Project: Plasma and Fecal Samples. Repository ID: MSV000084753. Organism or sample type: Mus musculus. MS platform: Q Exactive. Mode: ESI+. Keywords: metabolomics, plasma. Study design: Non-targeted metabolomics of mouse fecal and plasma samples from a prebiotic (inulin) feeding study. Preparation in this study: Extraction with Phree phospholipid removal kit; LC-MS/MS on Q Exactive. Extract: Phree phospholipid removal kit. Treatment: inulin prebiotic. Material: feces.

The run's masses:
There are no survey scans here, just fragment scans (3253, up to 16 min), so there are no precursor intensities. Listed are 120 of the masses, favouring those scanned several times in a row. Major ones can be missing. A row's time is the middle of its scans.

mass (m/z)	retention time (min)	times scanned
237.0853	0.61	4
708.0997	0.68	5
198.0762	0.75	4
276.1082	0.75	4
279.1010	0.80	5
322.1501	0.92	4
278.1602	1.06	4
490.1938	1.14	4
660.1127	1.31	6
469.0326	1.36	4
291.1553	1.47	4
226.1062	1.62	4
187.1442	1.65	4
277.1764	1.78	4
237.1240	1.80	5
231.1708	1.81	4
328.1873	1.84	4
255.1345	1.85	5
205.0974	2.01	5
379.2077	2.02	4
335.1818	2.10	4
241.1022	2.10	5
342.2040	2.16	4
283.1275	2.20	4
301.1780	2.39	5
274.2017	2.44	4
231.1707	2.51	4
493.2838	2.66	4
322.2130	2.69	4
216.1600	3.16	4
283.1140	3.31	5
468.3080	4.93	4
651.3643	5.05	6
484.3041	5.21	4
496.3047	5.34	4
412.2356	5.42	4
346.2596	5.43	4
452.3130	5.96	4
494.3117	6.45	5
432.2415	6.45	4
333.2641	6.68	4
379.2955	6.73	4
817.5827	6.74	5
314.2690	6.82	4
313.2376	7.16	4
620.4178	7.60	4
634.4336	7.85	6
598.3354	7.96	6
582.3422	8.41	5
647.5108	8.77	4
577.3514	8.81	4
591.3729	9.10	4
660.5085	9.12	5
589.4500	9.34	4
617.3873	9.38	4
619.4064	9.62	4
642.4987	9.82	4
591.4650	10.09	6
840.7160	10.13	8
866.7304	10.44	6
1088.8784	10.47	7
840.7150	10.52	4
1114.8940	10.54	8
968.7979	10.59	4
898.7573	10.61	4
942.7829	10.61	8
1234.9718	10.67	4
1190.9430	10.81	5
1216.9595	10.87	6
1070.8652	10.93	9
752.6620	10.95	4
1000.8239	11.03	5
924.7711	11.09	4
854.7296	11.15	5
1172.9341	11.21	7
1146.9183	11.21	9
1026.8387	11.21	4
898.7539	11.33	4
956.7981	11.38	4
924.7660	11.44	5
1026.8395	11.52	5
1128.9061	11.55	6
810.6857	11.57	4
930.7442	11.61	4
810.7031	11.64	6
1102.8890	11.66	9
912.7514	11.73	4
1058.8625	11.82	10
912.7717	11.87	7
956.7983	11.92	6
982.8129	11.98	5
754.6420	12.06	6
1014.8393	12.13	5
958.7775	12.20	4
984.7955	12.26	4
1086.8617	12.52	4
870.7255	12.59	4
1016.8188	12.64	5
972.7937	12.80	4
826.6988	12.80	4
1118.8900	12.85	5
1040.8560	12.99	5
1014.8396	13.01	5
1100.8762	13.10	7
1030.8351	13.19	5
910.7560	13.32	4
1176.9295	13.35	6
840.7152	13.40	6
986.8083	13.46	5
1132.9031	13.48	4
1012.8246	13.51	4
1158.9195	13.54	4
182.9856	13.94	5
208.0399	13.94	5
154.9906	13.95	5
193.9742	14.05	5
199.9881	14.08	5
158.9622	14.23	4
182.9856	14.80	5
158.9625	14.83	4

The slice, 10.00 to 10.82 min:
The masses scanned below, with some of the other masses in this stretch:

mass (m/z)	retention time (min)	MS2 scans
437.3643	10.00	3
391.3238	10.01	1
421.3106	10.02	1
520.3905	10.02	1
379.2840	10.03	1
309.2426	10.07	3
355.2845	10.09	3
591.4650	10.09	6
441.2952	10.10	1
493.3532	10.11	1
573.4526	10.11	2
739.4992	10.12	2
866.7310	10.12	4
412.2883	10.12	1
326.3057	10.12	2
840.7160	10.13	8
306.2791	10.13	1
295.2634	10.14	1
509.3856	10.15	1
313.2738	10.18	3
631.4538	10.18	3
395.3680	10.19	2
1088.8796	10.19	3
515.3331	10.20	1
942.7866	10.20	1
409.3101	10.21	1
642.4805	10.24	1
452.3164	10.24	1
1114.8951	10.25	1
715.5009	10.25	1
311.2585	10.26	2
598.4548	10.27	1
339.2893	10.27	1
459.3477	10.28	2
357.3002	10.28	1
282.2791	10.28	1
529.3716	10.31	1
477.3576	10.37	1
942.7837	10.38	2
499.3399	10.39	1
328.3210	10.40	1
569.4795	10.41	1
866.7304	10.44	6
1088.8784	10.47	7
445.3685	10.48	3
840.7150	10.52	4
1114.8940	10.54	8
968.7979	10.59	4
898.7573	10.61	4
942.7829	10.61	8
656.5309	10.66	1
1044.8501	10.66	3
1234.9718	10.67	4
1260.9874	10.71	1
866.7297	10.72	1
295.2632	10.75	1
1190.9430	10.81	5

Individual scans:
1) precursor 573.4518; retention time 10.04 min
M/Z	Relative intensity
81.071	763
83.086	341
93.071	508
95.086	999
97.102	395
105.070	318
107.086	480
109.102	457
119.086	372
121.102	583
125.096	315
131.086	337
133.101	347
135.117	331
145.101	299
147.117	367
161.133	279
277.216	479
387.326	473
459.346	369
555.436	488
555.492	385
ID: Best ion formula, uncertain: C36H61O5+. This scan alone may not settle the call. Estimated probability 0.89.
Fragment ions: 81.071 C6H9+; 83.086 C6H11+; 93.071 C7H9+; 95.086 C7H11+; 97.102 C7H13+; 105.070 C8H9+; 107.086 C8H11+; 109.102 C8H13+; 119.086 C9H11+; 125.096 C8H13O+; 131.086 C10H11+; 133.101 C10H13+; 135.117 C10H15+; 145.101 C11H13+; 147.117 C11H15+; 161.133 C12H17+; 277.216 C18H29O2+; 387.326 C26H43O2+ (loss of C10H18O3); 459.346 C29H47O4+ (loss of C7H14O)

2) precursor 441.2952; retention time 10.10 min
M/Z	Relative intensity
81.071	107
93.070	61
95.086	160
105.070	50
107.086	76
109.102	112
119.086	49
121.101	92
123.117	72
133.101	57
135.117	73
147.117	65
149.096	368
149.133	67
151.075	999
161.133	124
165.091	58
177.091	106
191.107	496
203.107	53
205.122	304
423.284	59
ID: By mass alone: 161.133 C12H17+, 149.133 C11H17+, 147.117 C11H15+, 135.117 C10H15+, 133.101 C10H13+, 123.117 C9H15+, 109.102 C8H13+, 107.086 C8H11+, 95.086 C7H11+, 93.070 C7H9+, 81.071 C6H9+. No formula scored well. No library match.

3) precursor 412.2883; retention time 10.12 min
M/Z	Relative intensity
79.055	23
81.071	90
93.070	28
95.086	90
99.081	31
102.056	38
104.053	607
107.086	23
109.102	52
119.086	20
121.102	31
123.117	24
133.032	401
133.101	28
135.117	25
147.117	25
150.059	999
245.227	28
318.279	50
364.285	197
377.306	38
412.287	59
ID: Tentatively the lipid FA 18:2 amide of methionine (C23H41NO3S, [M+H]+). Estimated probability 0.59.
Fragment ions: 81.071 C6H9+; 95.086 C7H11+; 104.053 C4H10NS+; 109.102 C8H13+; 133.032 C5H9O2S+; 150.059 C5H12NO2S+; 318.279 C21H36NO+ (loss of C2H6O2S); 364.285 C22H38NO3+ (loss of CH4S); 412.287 precursor

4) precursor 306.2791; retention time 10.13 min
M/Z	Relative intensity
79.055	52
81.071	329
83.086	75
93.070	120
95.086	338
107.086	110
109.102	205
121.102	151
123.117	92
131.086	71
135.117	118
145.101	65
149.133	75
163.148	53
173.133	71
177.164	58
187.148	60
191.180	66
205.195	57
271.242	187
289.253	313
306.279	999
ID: Tentatively the lipid FA 20:3 amide (C20H35NO, [M+H]+). Estimated probability 0.64.
Fragment ions: 79.055 C6H7+; 81.071 C6H9+; 83.086 C6H11+; 93.070 C7H9+; 95.086 C7H11+; 107.086 C8H11+ (loss of C12H25NO); 109.102 C8H13+ (loss of C12H23NO); 123.117 C9H15+ (loss of C11H21NO); 131.086 C10H11+; 135.117 C10H15+ (loss of C10H21NO); 145.101 C11H13+; 149.133 C11H17+ (loss of C9H19NO); 163.148 C12H19+ (loss of C8H17NO); 177.164 C13H21+ (loss of C7H15NO); 191.180 C14H23+ (loss of C6H13NO); 205.195 C15H25+ (loss of C5H11NO); 271.242 C20H31+ (loss of H2O + NH3); 289.253 C20H33O+ (loss of NH3); 306.279 precursor

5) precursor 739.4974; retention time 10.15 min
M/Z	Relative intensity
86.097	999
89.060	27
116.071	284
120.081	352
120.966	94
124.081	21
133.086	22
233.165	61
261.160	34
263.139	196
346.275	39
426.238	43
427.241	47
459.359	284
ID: C42H67N4O7+; most likely C42H66N4O7 as [M+H]+. No structure assigned. Estimated probability 0.90. Likely class: Carboxylic acids and derivatives.
Fragment ions: 86.097 C5H12N+; 116.071 C5H10NO2+; 120.081 C8H10N+; 233.165 C14H21N2O+; 263.139 C14H19N2O3+; 426.238 C24H32N3O4+; 459.359 C28H47N2O3+
Ranked candidates for C42H66N4O7 [M+H]+: CCCCCC=CCC=CCCCCCCCC(=O)NC(C(=O)NC(C(=O)NC(Cc1ccccc1)C(=O)N1CCCC1C(=O)O)C(C)CC)C(C)O (in silico) 18%; something else 82%

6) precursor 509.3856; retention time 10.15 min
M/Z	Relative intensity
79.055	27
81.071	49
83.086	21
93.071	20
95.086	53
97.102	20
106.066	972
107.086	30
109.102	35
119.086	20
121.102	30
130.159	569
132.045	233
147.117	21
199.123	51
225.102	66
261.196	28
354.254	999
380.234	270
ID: Tentatively CCCCCCCCNC(=O)Nc1ccc(Cc2ccc(NC(=O)NCCCCCCCC)cc2)cc1 (C31H48N4O2, [M+H]+). Estimated probability 0.64. Likely class: Benzene and substituted derivatives.
Fragment ions: 81.071 C6H9+; 95.086 C7H11+; 106.066 C7H8N+; 130.159 C8H20N+; 132.045 C8H6NO+; 199.123 C13H15N2+; 225.102 C14H13N2O+; 354.254 C22H32N3O+ (loss of C9H17NO); 380.234 C23H30N3O2+ (loss of C8H19N)
Ranked candidates for C31H48N4O2 [M+H]+: CCCCCCCCNC(=O)Nc1ccc(Cc2ccc(NC(=O)NCCCCCCCC)cc2)cc1 64%; CCCCC(CC)CNC(=O)Nc1ccc(Cc2ccc(NC(=O)NCC(CC)CCCC)cc2)cc1 4%; something else 32%

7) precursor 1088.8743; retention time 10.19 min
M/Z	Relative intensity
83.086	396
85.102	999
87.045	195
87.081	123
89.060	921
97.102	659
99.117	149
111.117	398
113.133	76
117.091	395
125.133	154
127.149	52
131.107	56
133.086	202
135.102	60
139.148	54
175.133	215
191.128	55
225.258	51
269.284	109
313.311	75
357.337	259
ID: By mass alone: 139.148 C10H19+, 135.102 C6H15O3+, 133.086 C6H13O3+, 131.107 C7H15O2+, 127.149 C9H19+, 125.133 C9H17+, 117.091 C6H13O2+, 113.133 C8H17+, 111.117 C8H15+, 99.117 C7H15+, 97.102 C7H13+, 89.060 C4H9O2+, 87.081 C5H11O+, 87.045 C4H7O2+, 85.102 C6H13+, 83.086 C6H11+. Commonly read as 133.086 (polyethylene glycol unit), 89.060 (polyethylene glycol unit), though other structures fit. No formula scored well. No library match.

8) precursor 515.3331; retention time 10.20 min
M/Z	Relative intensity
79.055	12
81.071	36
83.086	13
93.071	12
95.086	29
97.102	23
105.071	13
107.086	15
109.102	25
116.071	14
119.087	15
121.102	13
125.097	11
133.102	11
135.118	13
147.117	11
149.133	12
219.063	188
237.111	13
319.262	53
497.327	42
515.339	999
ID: By mass alone: 149.133 C11H17+, 147.117 C11H15+, 135.118 C10H15+, 133.102 C10H13+, 125.097 C8H13O+, 116.071 C5H10NO2+, 109.102 C8H13+, 107.086 C8H11+, 105.071 C8H9+, 97.102 C7H13+, 95.086 C7H11+, 93.071 C7H9+, 83.086 C6H11+, 81.071 C6H9+, 79.055 C6H7+. No formula scored well. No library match.

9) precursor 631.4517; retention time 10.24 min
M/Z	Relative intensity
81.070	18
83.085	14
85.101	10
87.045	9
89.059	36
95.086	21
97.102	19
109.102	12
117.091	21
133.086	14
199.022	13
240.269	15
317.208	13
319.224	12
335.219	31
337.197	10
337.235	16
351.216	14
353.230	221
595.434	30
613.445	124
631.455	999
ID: Best ion formula, uncertain: C36H64NaO7+. This scan alone may not settle the call. Estimated probability 0.56.
Fragment ions: 81.070 C6H9+; 83.085 C6H11+; 85.101 C6H13+; 87.045 C4H7O2+; 95.086 C7H11+; 97.102 C7H13+; 109.102 C8H13+; 117.091 C6H13O2+; 199.022 C6H8NaO6+; 317.208 C18H30NaO3+; 319.224 C18H32NaO3+; 335.219 C18H32NaO4+; 337.235 C18H34NaO4+; 353.230 C18H34NaO5+; 613.445 C36H62NaO6+ (loss of H2O); 631.455 precursor

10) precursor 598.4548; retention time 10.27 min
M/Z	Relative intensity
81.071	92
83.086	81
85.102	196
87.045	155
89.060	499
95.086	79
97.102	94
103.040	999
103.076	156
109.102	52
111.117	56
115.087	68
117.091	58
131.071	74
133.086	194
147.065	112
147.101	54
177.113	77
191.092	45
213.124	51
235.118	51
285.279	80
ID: Likely CCCCCCCCCCCCCCOCCOCCOCCOCCOCCOCCOCCOCC(=O)O or a close isomer (C30H60O10, [M+NH4]+). Estimated probability 0.71.
Fragment ions: 81.071 C6H9+; 83.086 C6H11+; 85.102 C6H13+; 87.045 C4H7O2+; 89.060 C4H9O2+; 95.086 C7H11+; 97.102 C7H13+; 103.040 C4H7O3+; 103.076 C5H11O2+; 109.102 C8H13+; 111.117 C8H15+; 117.091 C6H13O2+; 131.071 C6H11O3+; 133.086 C6H13O3+; 147.065 C6H11O4+; 147.101 C7H15O3+; 177.113 C8H17O4+; 191.092 C8H15O5+; 235.118 C10H19O6+; 285.279 C18H37O2+

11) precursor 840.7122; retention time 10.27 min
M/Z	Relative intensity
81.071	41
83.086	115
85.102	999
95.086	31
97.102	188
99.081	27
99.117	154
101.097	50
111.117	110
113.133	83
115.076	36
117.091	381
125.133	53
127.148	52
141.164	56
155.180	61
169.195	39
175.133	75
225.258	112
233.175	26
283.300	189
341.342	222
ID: C46H98NO11+; most likely C46H94O11 as [M+NH4]+. No structure assigned. Estimated probability 0.89.
Fragment ions: 81.071 C6H9+; 83.086 C6H11+; 85.102 C6H13+; 97.102 C7H13+; 99.117 C7H15+; 101.097 C6H13O+; 111.117 C8H15+; 113.133 C8H17+; 117.091 C6H13O2+; 125.133 C9H17+; 127.148 C9H19+; 141.164 C10H21+; 155.180 C11H23+; 175.133 C9H19O3+; 225.258 C16H33+; 283.300 C19H39O+; 341.342 C22H45O2+
Ranked candidates for C46H94O11 [M+NH4]+: CCCCCCCCCCCCCCCCOCC(C)OCC(C)OCC(C)OCC(C)OCC(C)OCC(C)OCC(C)OCC(C)OCC(C)OCC(C)O (in silico) 20%; something else 80%

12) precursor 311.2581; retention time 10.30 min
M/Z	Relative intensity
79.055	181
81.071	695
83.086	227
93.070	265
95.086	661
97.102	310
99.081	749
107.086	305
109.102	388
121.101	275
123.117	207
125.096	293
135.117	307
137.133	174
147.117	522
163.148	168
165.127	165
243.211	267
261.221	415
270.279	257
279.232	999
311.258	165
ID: Tentatively the lipid FA 18:2;O methyl ester (C19H34O3, [M+H]+). Estimated probability 0.53.
Fragment ions: 79.055 C6H7+; 81.071 C6H9+; 83.086 C6H11+; 93.070 C7H9+; 95.086 C7H11+; 97.102 C7H13+; 99.081 C6H11O+; 107.086 C8H11+; 109.102 C8H13+; 123.117 C9H15+ (loss of C10H20O3); 125.096 C8H13O+ (loss of C11H22O2); 135.117 C10H15+ (loss of C9H20O3); 137.133 C10H17+ (loss of C9H18O3); 147.117 C11H15+; 163.148 C12H19+ (loss of C7H16O3); 165.127 C11H17O+ (loss of C8H18O2); 243.211 C18H27+; 261.221 C18H29O+; 279.232 C18H31O2+ (loss of CH4O); 311.258 precursor

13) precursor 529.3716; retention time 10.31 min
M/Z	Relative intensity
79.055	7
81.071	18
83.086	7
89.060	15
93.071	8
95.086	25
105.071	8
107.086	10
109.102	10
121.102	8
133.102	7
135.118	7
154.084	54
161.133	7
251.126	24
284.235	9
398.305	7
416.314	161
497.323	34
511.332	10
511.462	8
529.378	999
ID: By mass alone: 109.102 C8H13+, 107.086 C8H11+, 95.086 C7H11+, 93.071 C7H9+, 89.060 C4H9O2+, 81.071 C6H9+. No formula scored well. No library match.

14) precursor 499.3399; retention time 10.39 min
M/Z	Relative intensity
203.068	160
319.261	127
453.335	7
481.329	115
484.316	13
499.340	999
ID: C29H48NaO5+; most likely C29H48O5 as [M+Na]+. No structure assigned. Another ion of the same compound would help confirm this. Estimated probability 0.85.
Fragment ions: 203.068 C10H12NaO3+; 319.261 C19H36NaO2+ (loss of C10H12O3); 453.335 C28H46NaO3+ (loss of CH2O2); 481.329 C29H46NaO4+ (loss of H2O); 499.340 precursor

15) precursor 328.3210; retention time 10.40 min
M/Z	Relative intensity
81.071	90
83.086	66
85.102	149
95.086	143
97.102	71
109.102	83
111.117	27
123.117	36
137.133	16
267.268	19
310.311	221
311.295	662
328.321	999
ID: Likely NAE 18:0, CCCCCCCCCCCCCCCCCC(=O)NCCO or a close isomer (C20H41NO2, [M+H]+). Estimated probability 0.82. Likely class: Organonitrogen compounds.
Fragment ions: 81.071 C6H9+; 83.086 C6H11+; 85.102 C6H13+; 95.086 C7H11+; 97.102 C7H13+; 109.102 C8H13+; 111.117 C8H15+; 123.117 C9H15+; 310.311 C20H40NO+ (loss of H2O); 311.295 C20H39O2+ (loss of NH3); 328.321 precursor

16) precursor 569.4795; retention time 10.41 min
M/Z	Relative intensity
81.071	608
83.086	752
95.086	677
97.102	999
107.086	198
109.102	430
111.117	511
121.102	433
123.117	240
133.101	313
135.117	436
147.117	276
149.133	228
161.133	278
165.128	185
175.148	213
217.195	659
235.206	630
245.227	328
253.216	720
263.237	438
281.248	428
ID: C34H65O6+; most likely C34H64O6 as [M+H]+. No structure assigned. Estimated probability 0.83.
Fragment ions: 81.071 C6H9+; 83.086 C6H11+; 95.086 C7H11+; 97.102 C7H13+; 107.086 C8H11+; 109.102 C8H13+; 111.117 C8H15+; 123.117 C9H15+; 133.101 C10H13+; 135.117 C10H15+; 147.117 C11H15+; 149.133 C11H17+; 161.133 C12H17+; 165.128 C11H17O+; 175.148 C13H19+; 217.195 C16H25+; 235.206 C16H27O+; 245.227 C18H29+; 253.216 C16H29O2+; 263.237 C18H31O+; 281.248 C18H33O2+

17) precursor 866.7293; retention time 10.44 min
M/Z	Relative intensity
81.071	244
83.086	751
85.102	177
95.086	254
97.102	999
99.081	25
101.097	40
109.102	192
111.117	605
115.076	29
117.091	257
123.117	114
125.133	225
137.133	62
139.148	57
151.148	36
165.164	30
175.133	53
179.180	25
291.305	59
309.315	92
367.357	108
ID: By mass alone: 139.148 C10H19+, 137.133 C10H17+, 125.133 C9H17+, 123.117 C9H15+, 117.091 C6H13O2+, 111.117 C8H15+, 109.102 C8H13+, 97.102 C7H13+, 95.086 C7H11+, 85.102 C6H13+, 83.086 C6H11+, 81.071 C6H9+. No formula scored well. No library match.

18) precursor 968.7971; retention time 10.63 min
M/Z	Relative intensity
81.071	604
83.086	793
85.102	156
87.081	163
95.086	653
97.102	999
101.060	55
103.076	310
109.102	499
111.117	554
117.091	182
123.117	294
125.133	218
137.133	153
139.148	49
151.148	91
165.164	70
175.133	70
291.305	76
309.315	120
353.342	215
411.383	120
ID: By mass alone: 165.164 C12H21+, 151.148 C11H19+, 137.133 C10H17+, 125.133 C9H17+, 123.117 C9H15+, 117.091 C6H13O2+, 111.117 C8H15+, 109.102 C8H13+, 103.076 C5H11O2+, 101.060 C5H9O2+, 97.102 C7H13+, 95.086 C7H11+, 87.081 C5H11O+, 85.102 C6H13+, 83.086 C6H11+, 81.071 C6H9+. No formula scored well. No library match.

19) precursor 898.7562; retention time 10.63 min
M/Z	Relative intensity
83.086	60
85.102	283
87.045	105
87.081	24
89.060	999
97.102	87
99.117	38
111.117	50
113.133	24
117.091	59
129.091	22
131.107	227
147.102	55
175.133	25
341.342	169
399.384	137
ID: Best ion formula, uncertain: C49H104NO12+. Estimated probability 0.62.
Fragment ions: 83.086 C6H11+; 85.102 C6H13+; 87.045 C4H7O2+; 97.102 C7H13+; 111.117 C8H15+; 117.091 C6H13O2+; 131.107 C7H15O2+; 147.102 C7H15O3+; 341.342 C22H45O2+; 399.384 C25H51O3+

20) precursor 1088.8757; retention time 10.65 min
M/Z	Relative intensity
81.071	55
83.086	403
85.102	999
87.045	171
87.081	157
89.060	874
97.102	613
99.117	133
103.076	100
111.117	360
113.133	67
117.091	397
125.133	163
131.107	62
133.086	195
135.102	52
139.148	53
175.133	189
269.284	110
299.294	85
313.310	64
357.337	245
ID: By mass alone: 139.148 C10H19+, 135.102 C6H15O3+, 131.107 C7H15O2+, 125.133 C9H17+, 117.091 C6H13O2+, 113.133 C8H17+, 111.117 C8H15+, 103.076 C5H11O2+, 99.117 C7H15+, 97.102 C7H13+, 89.060 C4H9O2+, 87.081 C5H11O+, 87.045 C4H7O2+, 85.102 C6H13+, 83.086 C6H11+, 81.071 C6H9+. Commonly read as 89.060 (polyethylene glycol unit), though other structures fit. No formula scored well. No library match.

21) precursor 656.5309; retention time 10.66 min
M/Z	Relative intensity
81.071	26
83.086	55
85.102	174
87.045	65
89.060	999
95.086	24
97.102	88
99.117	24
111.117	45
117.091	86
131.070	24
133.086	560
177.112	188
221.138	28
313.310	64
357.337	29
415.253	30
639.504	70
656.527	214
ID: Tentatively CCCCCCCCCCCCCCCCOCCOCCOCCOCCOCCOCCOCCOCCOCCO or a related isomer (C34H70O10, [M+NH4]+). Estimated probability 0.67. Likely class: Organooxygen compounds.
Fragment ions: 83.086 C6H11+; 85.102 C6H13+; 87.045 C4H7O2+; 97.102 C7H13+; 111.117 C8H15+; 117.091 C6H13O2+; 313.310 C20H41O2+; 639.504 C34H71O10+ (loss of NH3); 656.527 precursor

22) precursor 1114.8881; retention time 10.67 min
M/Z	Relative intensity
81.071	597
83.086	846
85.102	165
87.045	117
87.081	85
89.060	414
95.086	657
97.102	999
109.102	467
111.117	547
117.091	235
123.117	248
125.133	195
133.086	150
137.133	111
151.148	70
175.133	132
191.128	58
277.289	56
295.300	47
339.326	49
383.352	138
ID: By mass alone: 151.148 C11H19+, 137.133 C10H17+, 133.086 C6H13O3+, 125.133 C9H17+, 123.117 C9H15+, 117.091 C6H13O2+, 111.117 C8H15+, 109.102 C8H13+, 97.102 C7H13+, 95.086 C7H11+, 89.060 C4H9O2+, 87.081 C5H11O+, 87.045 C4H7O2+, 85.102 C6H13+, 83.086 C6H11+, 81.071 C6H9+. Commonly read as 133.086 (polyethylene glycol unit), 89.060 (polyethylene glycol unit), though other structures fit. No formula scored well. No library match.

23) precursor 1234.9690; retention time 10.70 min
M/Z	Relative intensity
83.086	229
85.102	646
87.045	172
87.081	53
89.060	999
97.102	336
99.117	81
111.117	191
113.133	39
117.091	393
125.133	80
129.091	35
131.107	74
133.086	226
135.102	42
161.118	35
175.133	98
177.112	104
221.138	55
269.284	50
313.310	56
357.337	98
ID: By mass alone: 133.086 C6H13O3+, 131.107 C7H15O2+, 125.133 C9H17+, 117.091 C6H13O2+, 111.117 C8H15+, 99.117 C7H15+, 97.102 C7H13+, 89.060 C4H9O2+, 87.081 C5H11O+, 87.045 C4H7O2+, 85.102 C6H13+, 83.086 C6H11+. Commonly read as 133.086 (polyethylene glycol unit), 89.060 (polyethylene glycol unit), though other structures fit. No formula scored well. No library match.

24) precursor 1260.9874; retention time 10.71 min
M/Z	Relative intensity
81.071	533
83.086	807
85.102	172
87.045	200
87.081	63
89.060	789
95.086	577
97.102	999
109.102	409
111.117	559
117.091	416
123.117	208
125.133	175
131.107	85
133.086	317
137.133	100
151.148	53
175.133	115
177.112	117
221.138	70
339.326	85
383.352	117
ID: By mass alone: 151.148 C11H19+, 137.133 C10H17+, 133.086 C6H13O3+, 131.107 C7H15O2+, 125.133 C9H17+, 123.117 C9H15+, 117.091 C6H13O2+, 111.117 C8H15+, 109.102 C8H13+, 97.102 C7H13+, 95.086 C7H11+, 89.060 C4H9O2+, 87.081 C5H11O+, 87.045 C4H7O2+, 85.102 C6H13+, 83.086 C6H11+, 81.071 C6H9+. Commonly read as 133.086 (polyethylene glycol unit), 89.060 (polyethylene glycol unit), though other structures fit. No formula scored well. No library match.

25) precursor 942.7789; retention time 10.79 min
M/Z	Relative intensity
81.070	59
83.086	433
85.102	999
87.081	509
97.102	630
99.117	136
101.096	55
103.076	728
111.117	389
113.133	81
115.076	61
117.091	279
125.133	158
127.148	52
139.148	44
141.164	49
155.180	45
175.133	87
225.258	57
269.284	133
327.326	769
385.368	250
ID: Best ion formula, uncertain: C51H108NO13+. Estimated probability 0.62.
Fragment ions: 81.070 C6H9+; 83.086 C6H11+; 85.102 C6H13+; 87.081 C5H11O+; 97.102 C7H13+; 99.117 C7H15+; 101.096 C6H13O+; 103.076 C5H11O2+; 111.117 C8H15+; 113.133 C8H17+; 115.076 C6H11O2+; 117.091 C6H13O2+; 125.133 C9H17+; 127.148 C9H19+; 139.148 C10H19+; 141.164 C10H21+; 155.180 C11H23+; 175.133 C9H19O3+; 225.258 C16H33+; 269.284 C18H37O+; 327.326 C21H43O2+; 385.368 C24H49O3+

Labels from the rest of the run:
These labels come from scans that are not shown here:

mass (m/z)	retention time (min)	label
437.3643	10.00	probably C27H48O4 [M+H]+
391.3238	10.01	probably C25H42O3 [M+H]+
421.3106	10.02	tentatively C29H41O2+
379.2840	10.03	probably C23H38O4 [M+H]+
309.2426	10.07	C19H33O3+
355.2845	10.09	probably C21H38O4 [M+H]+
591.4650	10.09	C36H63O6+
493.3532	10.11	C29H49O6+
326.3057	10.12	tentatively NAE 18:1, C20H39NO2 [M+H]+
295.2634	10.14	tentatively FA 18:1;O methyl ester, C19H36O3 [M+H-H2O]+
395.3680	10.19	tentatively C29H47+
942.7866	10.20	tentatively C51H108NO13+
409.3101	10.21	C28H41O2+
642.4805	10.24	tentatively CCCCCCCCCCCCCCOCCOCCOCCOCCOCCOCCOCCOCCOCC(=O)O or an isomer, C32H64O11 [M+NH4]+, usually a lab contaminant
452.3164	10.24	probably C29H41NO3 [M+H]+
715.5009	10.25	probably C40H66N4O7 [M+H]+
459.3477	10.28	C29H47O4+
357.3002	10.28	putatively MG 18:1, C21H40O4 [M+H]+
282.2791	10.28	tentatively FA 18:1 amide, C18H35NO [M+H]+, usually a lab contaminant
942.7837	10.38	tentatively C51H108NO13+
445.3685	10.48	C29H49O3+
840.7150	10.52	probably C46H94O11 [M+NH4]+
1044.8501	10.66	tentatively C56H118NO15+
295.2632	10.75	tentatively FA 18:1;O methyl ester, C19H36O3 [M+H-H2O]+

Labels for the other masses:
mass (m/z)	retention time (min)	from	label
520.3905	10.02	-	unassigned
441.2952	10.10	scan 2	unassigned
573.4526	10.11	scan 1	tentatively C36H61O5+
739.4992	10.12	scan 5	probably C42H66N4O7 [M+H]+
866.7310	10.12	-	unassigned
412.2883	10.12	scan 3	tentatively FA 18:2 amide of methionine, C23H41NO3S [M+H]+
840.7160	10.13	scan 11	probably C46H94O11 [M+NH4]+
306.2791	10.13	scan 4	tentatively FA 20:3 amide, C20H35NO [M+H]+
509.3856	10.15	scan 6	tentatively CCCCCCCCNC(=O)Nc1ccc(Cc2ccc(NC(=O)NCCCCCCCC)cc2)cc1, C31H48N4O2 [M+H]+, usually a lab contaminant
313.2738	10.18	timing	probably [M+H]+ of the molecule that gives 295.2634 (tentatively FA 18:1;O methyl ester)
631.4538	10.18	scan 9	tentatively C36H64NaO7+
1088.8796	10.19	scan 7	unassigned
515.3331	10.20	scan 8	unassigned
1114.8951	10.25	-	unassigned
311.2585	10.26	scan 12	tentatively FA 18:2;O methyl ester, C19H34O3 [M+H]+
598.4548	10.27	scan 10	likely CCCCCCCCCCCCCCOCCOCCOCCOCCOCCOCCOCCOCC(=O)O or an isomer, C30H60O10 [M+NH4]+, usually a lab contaminant
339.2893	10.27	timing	probably [M+H-H2O]+ of the molecule that gives 357.3002 (putatively MG 18:1)
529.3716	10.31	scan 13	unassigned
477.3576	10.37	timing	probably [M+H]+ of the molecule that gives 499.3399 (C29H48O5)
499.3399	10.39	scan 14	probably C29H48O5 [M+Na]+
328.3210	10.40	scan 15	likely NAE 18:0 or an isomer, C20H41NO2 [M+H]+
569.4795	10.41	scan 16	probably C34H64O6 [M+H]+
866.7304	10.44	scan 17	unassigned
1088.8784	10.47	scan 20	unassigned
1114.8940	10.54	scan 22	unassigned
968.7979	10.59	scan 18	unassigned
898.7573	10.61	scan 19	tentatively C49H104NO12+
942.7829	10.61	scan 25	tentatively C51H108NO13+
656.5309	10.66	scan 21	tentatively CCCCCCCCCCCCCCCCOCCOCCOCCOCCOCCOCCOCCOCCOCCO or an isomer, C34H70O10 [M+NH4]+, usually a lab contaminant
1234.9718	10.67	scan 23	unassigned
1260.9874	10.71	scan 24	unassigned
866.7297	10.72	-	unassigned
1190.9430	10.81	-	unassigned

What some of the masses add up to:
- At 10.14 min, 2 masses probably come from one molecule, tentatively FA 18:1;O methyl ester (C19H36O3): 295.2634 [M+H-H2O]+ and 313.2738 [M+H]+.
- At 10.28 min, 2 masses probably come from one molecule, putatively MG 18:1 (C21H40O4): 357.3002 [M+H]+ and 339.2893 [M+H-H2O]+.
- At 10.39 min, 2 masses probably come from one molecule, C29H48O5: 499.3399 [M+Na]+ and 477.3576 [M+H]+.